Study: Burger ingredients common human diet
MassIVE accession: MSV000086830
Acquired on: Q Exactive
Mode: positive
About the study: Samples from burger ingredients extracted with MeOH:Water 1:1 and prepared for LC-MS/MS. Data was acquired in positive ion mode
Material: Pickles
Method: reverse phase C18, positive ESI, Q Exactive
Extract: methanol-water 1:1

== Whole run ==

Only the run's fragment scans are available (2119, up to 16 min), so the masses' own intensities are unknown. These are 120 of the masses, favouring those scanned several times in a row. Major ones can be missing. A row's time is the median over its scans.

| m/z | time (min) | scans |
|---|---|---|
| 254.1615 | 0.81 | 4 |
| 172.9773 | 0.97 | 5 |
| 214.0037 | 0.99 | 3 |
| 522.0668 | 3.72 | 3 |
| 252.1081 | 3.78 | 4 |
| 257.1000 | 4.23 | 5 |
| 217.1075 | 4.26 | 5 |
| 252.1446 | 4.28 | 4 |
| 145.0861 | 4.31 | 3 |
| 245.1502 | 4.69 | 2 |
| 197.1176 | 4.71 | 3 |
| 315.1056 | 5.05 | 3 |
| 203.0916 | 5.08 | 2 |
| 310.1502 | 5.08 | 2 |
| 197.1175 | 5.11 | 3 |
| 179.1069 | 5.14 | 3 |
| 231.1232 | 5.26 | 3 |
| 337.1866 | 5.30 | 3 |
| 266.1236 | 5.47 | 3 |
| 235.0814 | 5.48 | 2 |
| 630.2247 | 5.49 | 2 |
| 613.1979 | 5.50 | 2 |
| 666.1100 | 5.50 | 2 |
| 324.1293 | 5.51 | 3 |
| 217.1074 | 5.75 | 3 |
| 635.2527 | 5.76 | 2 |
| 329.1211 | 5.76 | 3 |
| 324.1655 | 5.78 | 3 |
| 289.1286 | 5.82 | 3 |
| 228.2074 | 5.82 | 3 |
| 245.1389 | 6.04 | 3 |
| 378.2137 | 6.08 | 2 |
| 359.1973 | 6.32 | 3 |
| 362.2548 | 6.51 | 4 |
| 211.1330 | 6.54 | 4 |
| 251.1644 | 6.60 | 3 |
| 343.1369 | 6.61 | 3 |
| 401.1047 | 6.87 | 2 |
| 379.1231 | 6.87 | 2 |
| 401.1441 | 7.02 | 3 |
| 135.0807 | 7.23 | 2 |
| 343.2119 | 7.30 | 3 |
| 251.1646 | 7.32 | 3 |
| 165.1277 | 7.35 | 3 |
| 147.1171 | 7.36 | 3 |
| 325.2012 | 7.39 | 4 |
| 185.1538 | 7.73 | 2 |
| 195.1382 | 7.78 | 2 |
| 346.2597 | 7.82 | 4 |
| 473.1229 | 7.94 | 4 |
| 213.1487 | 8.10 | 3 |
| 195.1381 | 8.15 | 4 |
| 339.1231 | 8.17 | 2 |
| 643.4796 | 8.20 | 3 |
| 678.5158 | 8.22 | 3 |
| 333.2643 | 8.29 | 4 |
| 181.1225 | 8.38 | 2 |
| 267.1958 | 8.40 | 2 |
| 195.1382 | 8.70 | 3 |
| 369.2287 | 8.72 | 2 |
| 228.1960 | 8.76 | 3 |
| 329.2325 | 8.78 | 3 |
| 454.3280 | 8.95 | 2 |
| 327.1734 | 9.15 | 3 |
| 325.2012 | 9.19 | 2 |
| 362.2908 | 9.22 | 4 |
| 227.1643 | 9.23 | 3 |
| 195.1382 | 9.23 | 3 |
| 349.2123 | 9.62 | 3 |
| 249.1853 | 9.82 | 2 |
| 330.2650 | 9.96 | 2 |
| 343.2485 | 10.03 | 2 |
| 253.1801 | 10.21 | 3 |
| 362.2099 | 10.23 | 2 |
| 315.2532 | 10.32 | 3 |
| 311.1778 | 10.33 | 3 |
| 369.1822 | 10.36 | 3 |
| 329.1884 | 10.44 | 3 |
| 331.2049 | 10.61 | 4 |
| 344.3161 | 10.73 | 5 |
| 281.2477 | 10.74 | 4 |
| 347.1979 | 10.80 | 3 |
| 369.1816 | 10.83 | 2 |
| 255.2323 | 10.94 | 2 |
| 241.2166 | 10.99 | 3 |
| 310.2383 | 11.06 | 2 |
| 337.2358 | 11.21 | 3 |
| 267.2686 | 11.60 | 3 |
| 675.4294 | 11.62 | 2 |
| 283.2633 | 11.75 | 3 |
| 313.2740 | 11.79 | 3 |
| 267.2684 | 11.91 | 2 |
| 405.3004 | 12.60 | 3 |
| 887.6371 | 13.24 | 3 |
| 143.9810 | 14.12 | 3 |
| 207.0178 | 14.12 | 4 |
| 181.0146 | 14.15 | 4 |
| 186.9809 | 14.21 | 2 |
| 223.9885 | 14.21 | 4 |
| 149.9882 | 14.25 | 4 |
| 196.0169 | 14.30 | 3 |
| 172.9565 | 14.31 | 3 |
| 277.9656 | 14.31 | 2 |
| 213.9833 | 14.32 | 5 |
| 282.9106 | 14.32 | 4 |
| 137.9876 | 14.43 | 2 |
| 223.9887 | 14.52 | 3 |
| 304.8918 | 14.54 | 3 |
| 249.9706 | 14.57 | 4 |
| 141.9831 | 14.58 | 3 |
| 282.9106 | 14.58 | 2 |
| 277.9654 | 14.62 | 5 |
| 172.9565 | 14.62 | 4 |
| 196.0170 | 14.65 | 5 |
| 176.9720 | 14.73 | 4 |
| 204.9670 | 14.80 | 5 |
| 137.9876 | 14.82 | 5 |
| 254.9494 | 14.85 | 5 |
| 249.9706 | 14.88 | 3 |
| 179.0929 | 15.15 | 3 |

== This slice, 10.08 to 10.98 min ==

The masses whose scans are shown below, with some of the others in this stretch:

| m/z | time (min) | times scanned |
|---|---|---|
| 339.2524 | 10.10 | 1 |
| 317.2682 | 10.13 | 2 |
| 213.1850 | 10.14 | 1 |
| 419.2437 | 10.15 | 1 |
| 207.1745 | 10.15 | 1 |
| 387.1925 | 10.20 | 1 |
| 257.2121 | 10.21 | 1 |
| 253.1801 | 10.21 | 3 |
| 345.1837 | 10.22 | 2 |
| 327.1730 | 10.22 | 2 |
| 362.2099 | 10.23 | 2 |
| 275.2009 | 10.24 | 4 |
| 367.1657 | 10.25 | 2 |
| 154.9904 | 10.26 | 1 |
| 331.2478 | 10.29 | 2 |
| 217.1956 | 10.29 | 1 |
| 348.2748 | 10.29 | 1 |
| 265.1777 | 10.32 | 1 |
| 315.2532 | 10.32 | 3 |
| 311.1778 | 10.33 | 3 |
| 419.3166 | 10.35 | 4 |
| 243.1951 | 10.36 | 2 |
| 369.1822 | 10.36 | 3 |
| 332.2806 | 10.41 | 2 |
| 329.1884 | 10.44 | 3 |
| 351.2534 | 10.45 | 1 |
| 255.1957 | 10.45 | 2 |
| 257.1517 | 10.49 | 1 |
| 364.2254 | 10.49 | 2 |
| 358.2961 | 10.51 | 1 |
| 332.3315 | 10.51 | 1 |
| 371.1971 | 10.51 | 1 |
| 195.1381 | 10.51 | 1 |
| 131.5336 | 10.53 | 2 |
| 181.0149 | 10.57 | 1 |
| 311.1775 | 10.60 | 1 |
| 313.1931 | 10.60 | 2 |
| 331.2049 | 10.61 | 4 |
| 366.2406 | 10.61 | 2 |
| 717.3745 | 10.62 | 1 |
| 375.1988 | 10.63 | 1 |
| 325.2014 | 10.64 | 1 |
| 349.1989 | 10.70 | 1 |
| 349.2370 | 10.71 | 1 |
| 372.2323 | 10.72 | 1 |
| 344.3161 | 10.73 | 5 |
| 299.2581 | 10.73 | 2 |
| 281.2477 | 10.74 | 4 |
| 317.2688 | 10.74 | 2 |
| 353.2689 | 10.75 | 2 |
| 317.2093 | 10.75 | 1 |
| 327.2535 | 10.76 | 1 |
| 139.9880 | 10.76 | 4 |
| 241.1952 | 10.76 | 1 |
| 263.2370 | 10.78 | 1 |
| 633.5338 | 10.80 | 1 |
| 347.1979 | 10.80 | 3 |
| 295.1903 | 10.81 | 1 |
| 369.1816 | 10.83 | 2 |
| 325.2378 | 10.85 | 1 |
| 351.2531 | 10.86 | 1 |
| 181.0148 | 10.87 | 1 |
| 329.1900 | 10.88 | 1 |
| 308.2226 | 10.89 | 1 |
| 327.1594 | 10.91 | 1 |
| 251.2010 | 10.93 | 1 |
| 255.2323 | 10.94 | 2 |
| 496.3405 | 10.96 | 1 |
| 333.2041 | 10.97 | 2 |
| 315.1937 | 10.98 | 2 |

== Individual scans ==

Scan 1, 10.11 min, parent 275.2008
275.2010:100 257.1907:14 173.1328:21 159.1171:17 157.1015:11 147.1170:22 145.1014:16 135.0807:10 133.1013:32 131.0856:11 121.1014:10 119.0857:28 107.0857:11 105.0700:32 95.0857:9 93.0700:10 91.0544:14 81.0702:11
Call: Composition C18H27O2+; not identified further. (p = 1.00) Likely class: Fatty Acyls.

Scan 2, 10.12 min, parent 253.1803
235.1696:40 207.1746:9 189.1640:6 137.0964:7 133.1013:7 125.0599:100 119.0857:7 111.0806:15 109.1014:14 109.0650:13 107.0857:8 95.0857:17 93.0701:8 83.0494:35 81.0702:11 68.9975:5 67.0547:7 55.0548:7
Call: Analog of b-Caryophyllene oxide (C=C1CCC2OC2(C)CCC2C1CC2(C)C); mass difference +31.9898, +O2. That gives C15H24O3 ([M+H]+). The scaffold is a hypothesis.

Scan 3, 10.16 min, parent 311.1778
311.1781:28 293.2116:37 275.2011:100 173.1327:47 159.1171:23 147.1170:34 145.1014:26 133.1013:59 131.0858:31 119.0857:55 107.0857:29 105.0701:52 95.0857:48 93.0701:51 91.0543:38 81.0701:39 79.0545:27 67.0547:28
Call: Tentative composition C18H28ClO2+. (p = 0.50)

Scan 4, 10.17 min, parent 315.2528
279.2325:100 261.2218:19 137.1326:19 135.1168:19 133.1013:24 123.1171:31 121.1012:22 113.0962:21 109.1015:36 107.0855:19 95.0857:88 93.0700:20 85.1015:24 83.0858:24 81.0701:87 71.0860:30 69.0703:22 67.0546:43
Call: Ion C18H35O4+, likely [M+H]+ of C18H34O4; structure open. (p = 0.93) Likely class: Fatty Acyls.

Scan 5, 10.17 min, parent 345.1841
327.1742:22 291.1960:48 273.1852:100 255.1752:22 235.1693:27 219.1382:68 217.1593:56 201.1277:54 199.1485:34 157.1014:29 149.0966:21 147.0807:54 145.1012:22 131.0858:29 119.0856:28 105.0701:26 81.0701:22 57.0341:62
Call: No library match. Ranked ion formulas (unconfirmed): C24H25O2+ 0.73. Mass differences fit H2O to 327.1742. Small ions: 157.1014 C12H13+, 131.0858 C10H11+, 119.0856 C9H11+, 105.0701 C8H9+, 57.0341 C3H5O+.

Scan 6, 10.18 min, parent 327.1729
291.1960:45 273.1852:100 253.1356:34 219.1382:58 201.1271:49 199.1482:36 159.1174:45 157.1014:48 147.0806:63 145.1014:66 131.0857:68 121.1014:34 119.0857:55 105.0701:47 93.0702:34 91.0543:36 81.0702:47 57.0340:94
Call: Tentative composition C18H28ClO3+. (p = 0.78)

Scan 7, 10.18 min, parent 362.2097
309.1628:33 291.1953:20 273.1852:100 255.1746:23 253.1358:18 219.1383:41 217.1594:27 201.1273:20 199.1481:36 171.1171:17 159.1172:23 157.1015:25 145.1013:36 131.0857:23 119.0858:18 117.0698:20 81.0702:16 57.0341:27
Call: Tentative composition C18H33ClNO4+. Another ion of the same compound would help confirm this. (p = 0.67)

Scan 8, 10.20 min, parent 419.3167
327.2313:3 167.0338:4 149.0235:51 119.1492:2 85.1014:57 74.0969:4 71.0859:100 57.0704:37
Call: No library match. Ranked ion formulas (unconfirmed): C26H43O4+ 0.76. The first would be C26H42O4 as [M+H]+. Small ions: 85.1014 C6H13+, 71.0859 C5H11+, 57.0704 C4H9+.

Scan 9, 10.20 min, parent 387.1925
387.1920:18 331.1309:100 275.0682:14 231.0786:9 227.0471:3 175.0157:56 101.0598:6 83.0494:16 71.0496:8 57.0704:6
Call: Tentative composition C21H27N2O5+.

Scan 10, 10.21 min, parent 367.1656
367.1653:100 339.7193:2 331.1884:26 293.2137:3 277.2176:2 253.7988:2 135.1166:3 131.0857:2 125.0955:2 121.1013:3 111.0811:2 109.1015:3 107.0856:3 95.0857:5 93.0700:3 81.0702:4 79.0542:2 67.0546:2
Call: Ion C18H29ClNaO4+, likely [M+Na]+ of C18H29ClO4; structure open. A better scan would help confirm this. (p = 0.75)

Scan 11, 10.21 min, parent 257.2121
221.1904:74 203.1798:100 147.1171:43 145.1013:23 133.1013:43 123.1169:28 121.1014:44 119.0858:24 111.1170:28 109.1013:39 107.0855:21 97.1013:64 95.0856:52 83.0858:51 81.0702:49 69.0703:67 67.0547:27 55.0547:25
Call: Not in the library, but it fragments like 16-hydroxypalmitic acid (O=C(O)CCCCCCCCCCCCCCCO) offset by -16.0313 = -CH4. Formula C15H28O3, [M+H]+. The formula is firmer than the structure.

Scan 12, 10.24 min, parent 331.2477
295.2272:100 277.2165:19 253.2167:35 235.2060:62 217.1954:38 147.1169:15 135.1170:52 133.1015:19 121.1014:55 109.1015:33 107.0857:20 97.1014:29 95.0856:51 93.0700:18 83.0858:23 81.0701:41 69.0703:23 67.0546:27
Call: Ion C18H35O5+, likely [M+H]+ of C18H34O5; structure open. (p = 0.99)

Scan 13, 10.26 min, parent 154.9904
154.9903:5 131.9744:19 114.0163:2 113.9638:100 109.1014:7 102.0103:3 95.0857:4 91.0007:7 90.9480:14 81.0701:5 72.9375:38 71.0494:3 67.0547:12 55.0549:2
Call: Reads as inorganic or metal-containing ion. (p = 0.80)

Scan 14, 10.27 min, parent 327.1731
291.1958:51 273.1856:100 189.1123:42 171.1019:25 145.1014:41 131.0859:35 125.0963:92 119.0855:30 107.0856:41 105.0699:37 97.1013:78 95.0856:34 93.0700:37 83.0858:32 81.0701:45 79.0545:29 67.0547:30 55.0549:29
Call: Tentative composition C18H28ClO3+. (p = 0.78)

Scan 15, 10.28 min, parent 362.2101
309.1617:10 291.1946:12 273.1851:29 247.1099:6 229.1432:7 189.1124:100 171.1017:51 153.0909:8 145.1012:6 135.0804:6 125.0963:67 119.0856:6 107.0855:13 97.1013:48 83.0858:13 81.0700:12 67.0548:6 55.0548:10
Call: Comes out with scan 10, and together they fit one molecule, C18H29ClO4, as [M+Na]+ there and [M+NH4]+ here. So this ion is probably C18H33ClNO4+.

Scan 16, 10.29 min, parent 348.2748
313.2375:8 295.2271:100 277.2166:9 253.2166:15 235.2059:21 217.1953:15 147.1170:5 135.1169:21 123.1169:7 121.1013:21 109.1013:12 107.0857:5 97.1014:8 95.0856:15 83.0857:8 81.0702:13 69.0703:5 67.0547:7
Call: Appears at about the same time as scan 12, and the two masses fit one molecule, C18H34O5, as [M+H]+ there and [M+NH4]+ here. So this ion is probably C18H38NO5+.

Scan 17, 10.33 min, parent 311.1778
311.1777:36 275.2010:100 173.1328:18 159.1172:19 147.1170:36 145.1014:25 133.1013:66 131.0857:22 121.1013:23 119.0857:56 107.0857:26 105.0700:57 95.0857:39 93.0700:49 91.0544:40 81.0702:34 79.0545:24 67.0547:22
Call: Tentative composition C18H28ClO2+. (p = 0.50)

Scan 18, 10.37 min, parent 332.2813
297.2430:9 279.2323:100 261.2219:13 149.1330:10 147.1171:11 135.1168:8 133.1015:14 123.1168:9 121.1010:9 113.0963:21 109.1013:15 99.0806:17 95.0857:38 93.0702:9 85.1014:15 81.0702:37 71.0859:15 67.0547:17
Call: Ion C18H38NO4+, likely [M+NH4]+ of C18H34O4; structure open. (p = 0.97)

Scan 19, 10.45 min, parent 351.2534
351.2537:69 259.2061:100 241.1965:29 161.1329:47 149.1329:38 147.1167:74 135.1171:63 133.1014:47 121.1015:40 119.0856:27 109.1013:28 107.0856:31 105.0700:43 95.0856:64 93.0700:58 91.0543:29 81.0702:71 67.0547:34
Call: Composition C21H35O4+; not identified further. (p = 1.00)

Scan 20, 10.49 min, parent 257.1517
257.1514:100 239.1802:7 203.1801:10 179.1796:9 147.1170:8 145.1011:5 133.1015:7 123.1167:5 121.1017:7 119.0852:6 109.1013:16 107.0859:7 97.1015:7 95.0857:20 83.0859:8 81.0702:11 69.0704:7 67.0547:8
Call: Tentative composition C15H22NaO2+. (p = 0.66)

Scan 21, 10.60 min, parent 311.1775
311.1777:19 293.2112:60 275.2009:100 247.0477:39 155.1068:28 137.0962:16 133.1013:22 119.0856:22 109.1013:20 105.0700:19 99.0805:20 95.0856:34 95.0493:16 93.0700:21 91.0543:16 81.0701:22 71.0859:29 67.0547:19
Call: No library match. No formula scored well. Mass differences fit HCl to 275.2009. Small ions: 155.1068 C9H15O2+, 119.0856 C9H11+, 95.0856 C7H11+, 81.0701 C6H9+, 71.0859 C5H11+.

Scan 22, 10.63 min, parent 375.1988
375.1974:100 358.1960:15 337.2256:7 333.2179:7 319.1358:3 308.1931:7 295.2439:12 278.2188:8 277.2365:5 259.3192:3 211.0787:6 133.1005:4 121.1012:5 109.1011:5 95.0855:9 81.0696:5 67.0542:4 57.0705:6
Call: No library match. No formula scored well. Mass differences fit C4H8 to 319.1358. Small ions: 109.1011 C8H13+, 95.0855 C7H11+, 81.0696 C6H9+, 67.0542 C5H7+, 57.0705 C4H9+.

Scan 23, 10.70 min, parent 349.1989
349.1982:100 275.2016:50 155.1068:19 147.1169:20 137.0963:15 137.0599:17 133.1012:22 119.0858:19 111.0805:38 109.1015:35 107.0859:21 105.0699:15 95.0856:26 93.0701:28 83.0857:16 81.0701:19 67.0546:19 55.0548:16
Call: Composition C18H30NaO5+; not identified further. Another ion of the same compound would help confirm this. (p = 0.97)

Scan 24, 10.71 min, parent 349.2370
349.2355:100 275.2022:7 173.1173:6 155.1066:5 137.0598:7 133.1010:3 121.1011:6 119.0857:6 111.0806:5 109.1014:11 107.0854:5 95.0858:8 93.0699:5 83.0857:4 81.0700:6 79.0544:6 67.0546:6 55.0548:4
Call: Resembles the [M+H-H2O]+ spectrum of FA 18:3;O2 (m/z 293.2111); the precursor differs by +C3H4O. Ion formula C21H33O4+. The link is tentative.

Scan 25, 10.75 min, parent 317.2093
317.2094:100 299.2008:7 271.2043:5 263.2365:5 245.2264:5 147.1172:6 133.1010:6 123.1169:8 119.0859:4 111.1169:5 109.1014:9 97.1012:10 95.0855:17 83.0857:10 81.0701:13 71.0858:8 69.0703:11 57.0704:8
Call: Composition C18H30NaO3+; not identified further. Another ion of the same compound would help confirm this. (p = 0.92)

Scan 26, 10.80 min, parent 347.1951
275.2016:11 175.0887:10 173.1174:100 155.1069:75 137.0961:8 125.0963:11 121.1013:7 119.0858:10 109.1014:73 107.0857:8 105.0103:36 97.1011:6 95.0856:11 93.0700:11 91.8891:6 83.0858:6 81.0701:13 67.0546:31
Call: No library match. No formula scored well. Small ions: 173.1174 C9H17O3+, 155.1069 C9H15O2+, 109.1014 C8H13+, 81.0701 C6H9+, 67.0546 C5H7+.

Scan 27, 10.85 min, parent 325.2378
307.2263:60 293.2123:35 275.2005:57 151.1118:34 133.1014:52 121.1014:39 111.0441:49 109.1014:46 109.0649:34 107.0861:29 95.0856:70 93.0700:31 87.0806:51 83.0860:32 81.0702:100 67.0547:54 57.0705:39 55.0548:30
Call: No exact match. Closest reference: FA 18:3;O ([M+H]+ 295.2268), shifted by +30.0106 (+CH2O). Ion C19H33O4+, neutral C19H32O4. Treat the relationship as a lead only.

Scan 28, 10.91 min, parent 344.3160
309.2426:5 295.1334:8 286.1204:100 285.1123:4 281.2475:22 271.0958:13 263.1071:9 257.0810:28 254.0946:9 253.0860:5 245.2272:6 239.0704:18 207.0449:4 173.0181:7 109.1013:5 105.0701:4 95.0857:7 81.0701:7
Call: Composition C20H42NO3+; not identified further. A better scan would help confirm this. Some main peaks are unassigned, so the spectrum may be mixed.

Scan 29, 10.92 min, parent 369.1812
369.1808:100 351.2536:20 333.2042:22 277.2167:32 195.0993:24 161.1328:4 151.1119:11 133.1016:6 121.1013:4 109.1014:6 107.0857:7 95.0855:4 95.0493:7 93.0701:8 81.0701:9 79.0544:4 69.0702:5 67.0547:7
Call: Tentative composition C21H25N2O4+. The call may need more than this one scan.

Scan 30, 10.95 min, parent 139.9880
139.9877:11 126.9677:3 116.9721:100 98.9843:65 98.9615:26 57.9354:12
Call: Reads as inorganic or metal-containing ion. (p = 0.80)

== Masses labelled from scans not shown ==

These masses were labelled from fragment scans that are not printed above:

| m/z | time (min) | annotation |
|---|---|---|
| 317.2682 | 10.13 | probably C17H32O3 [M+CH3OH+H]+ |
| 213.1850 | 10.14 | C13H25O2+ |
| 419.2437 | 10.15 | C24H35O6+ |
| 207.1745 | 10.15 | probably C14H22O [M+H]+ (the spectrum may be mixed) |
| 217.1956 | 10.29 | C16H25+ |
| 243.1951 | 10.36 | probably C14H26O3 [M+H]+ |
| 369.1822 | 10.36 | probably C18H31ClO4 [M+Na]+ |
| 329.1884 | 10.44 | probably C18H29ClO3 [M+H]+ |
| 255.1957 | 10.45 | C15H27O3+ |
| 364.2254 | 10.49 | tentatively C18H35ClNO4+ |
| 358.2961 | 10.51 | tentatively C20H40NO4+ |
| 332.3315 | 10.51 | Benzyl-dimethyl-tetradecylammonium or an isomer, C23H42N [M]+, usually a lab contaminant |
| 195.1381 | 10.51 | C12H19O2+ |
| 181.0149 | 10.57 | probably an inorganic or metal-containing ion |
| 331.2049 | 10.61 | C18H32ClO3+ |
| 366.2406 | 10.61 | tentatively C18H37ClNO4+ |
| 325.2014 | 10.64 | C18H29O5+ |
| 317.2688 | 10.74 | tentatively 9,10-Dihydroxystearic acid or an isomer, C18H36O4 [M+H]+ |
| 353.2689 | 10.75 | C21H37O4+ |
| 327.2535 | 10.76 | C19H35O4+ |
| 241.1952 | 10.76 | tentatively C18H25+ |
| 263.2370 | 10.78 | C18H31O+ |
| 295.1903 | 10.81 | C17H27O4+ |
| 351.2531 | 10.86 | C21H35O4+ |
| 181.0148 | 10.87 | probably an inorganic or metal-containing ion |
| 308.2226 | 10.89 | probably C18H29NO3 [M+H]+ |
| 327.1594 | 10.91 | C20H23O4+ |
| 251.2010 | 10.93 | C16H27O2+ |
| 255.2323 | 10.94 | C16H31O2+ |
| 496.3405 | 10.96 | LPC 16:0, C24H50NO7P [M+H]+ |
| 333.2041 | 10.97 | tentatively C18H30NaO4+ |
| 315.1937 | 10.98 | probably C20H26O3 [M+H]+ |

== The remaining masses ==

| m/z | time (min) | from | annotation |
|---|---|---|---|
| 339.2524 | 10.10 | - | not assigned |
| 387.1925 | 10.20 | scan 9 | tentatively C21H27N2O5+ |
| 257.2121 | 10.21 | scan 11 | probably C15H28O3 [M+H]+ |
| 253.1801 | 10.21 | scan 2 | probably C15H24O3 [M+H]+ |
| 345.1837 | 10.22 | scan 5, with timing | probably [M+H]+ of the molecule that gives 367.1657 (C18H29ClO4) |
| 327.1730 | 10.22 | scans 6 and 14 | tentatively C18H28ClO3+ |
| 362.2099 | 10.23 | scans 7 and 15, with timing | probably [M+NH4]+ of the molecule that gives 367.1657 (C18H29ClO4) |
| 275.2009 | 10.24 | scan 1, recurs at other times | C18H27O2+ (perhaps background, or a peak's tail) |
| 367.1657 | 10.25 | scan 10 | probably C18H29ClO4 [M+Na]+ |
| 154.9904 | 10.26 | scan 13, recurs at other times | probably an inorganic or metal-containing ion (perhaps background, or a peak's tail) |
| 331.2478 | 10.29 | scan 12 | probably C18H34O5 [M+H]+ |
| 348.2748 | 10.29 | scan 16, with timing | probably [M+NH4]+ of the molecule that gives 331.2478 (C18H34O5) |
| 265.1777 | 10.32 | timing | probably [M+Na]+ of the molecule that gives 243.1951 (C14H26O3) |
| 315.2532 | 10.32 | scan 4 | probably C18H34O4 [M+H]+ |
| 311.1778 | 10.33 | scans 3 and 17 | tentatively C18H28ClO2+ |
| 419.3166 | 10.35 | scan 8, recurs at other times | not assigned (perhaps background, or a peak's tail) |
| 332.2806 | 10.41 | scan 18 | probably C18H34O4 [M+NH4]+ |
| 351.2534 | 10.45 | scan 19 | C21H35O4+ |
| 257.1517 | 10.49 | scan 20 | tentatively C15H22NaO2+ |
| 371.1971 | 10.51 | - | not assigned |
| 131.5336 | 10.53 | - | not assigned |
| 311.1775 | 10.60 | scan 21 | not assigned |
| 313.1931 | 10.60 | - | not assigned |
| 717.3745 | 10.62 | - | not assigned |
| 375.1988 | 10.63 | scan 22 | not assigned |
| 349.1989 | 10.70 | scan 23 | probably C18H30NaO5+ |
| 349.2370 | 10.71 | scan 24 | C21H33O4+ |
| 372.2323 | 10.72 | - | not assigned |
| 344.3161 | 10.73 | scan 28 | probably C20H42NO3+ (the spectrum may be mixed) |
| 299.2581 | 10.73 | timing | probably [M+H-H2O]+ of the molecule that gives 317.2688 (tentatively 9,10-Dihydroxystearic acid or an isomer) |
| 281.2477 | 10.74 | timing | probably [M+H-2H2O]+ of the molecule that gives 317.2688 (tentatively 9,10-Dihydroxystearic acid or an isomer) |
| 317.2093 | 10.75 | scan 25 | probably C18H30NaO3+ |
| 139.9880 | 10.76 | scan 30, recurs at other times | probably an inorganic or metal-containing ion (perhaps background, or a peak's tail) |
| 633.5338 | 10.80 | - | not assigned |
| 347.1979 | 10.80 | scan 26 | not assigned |
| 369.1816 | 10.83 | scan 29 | tentatively C21H25N2O4+ |
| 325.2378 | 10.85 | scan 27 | probably C19H32O4 [M+H]+ |
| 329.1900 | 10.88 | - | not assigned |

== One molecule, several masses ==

- At 10.25 min, 3 masses probably come from one molecule, C18H29ClO4: 367.1657 [M+Na]+, 345.1837 [M+H]+ and 362.2099 [M+NH4]+.
- At 10.29 min, 2 masses probably come from one molecule, C18H34O5: 331.2478 [M+H]+ and 348.2748 [M+NH4]+.
- At 10.36 min, 2 masses probably come from one molecule, C14H26O3: 243.1951 [M+H]+ and 265.1777 [M+Na]+.
- At 10.74 min, 3 masses probably come from one molecule, tentatively 9,10-Dihydroxystearic acid or an isomer (C18H36O4): 317.2688 [M+H]+, 299.2581 [M+H-H2O]+ and 281.2477 [M+H-2H2O]+.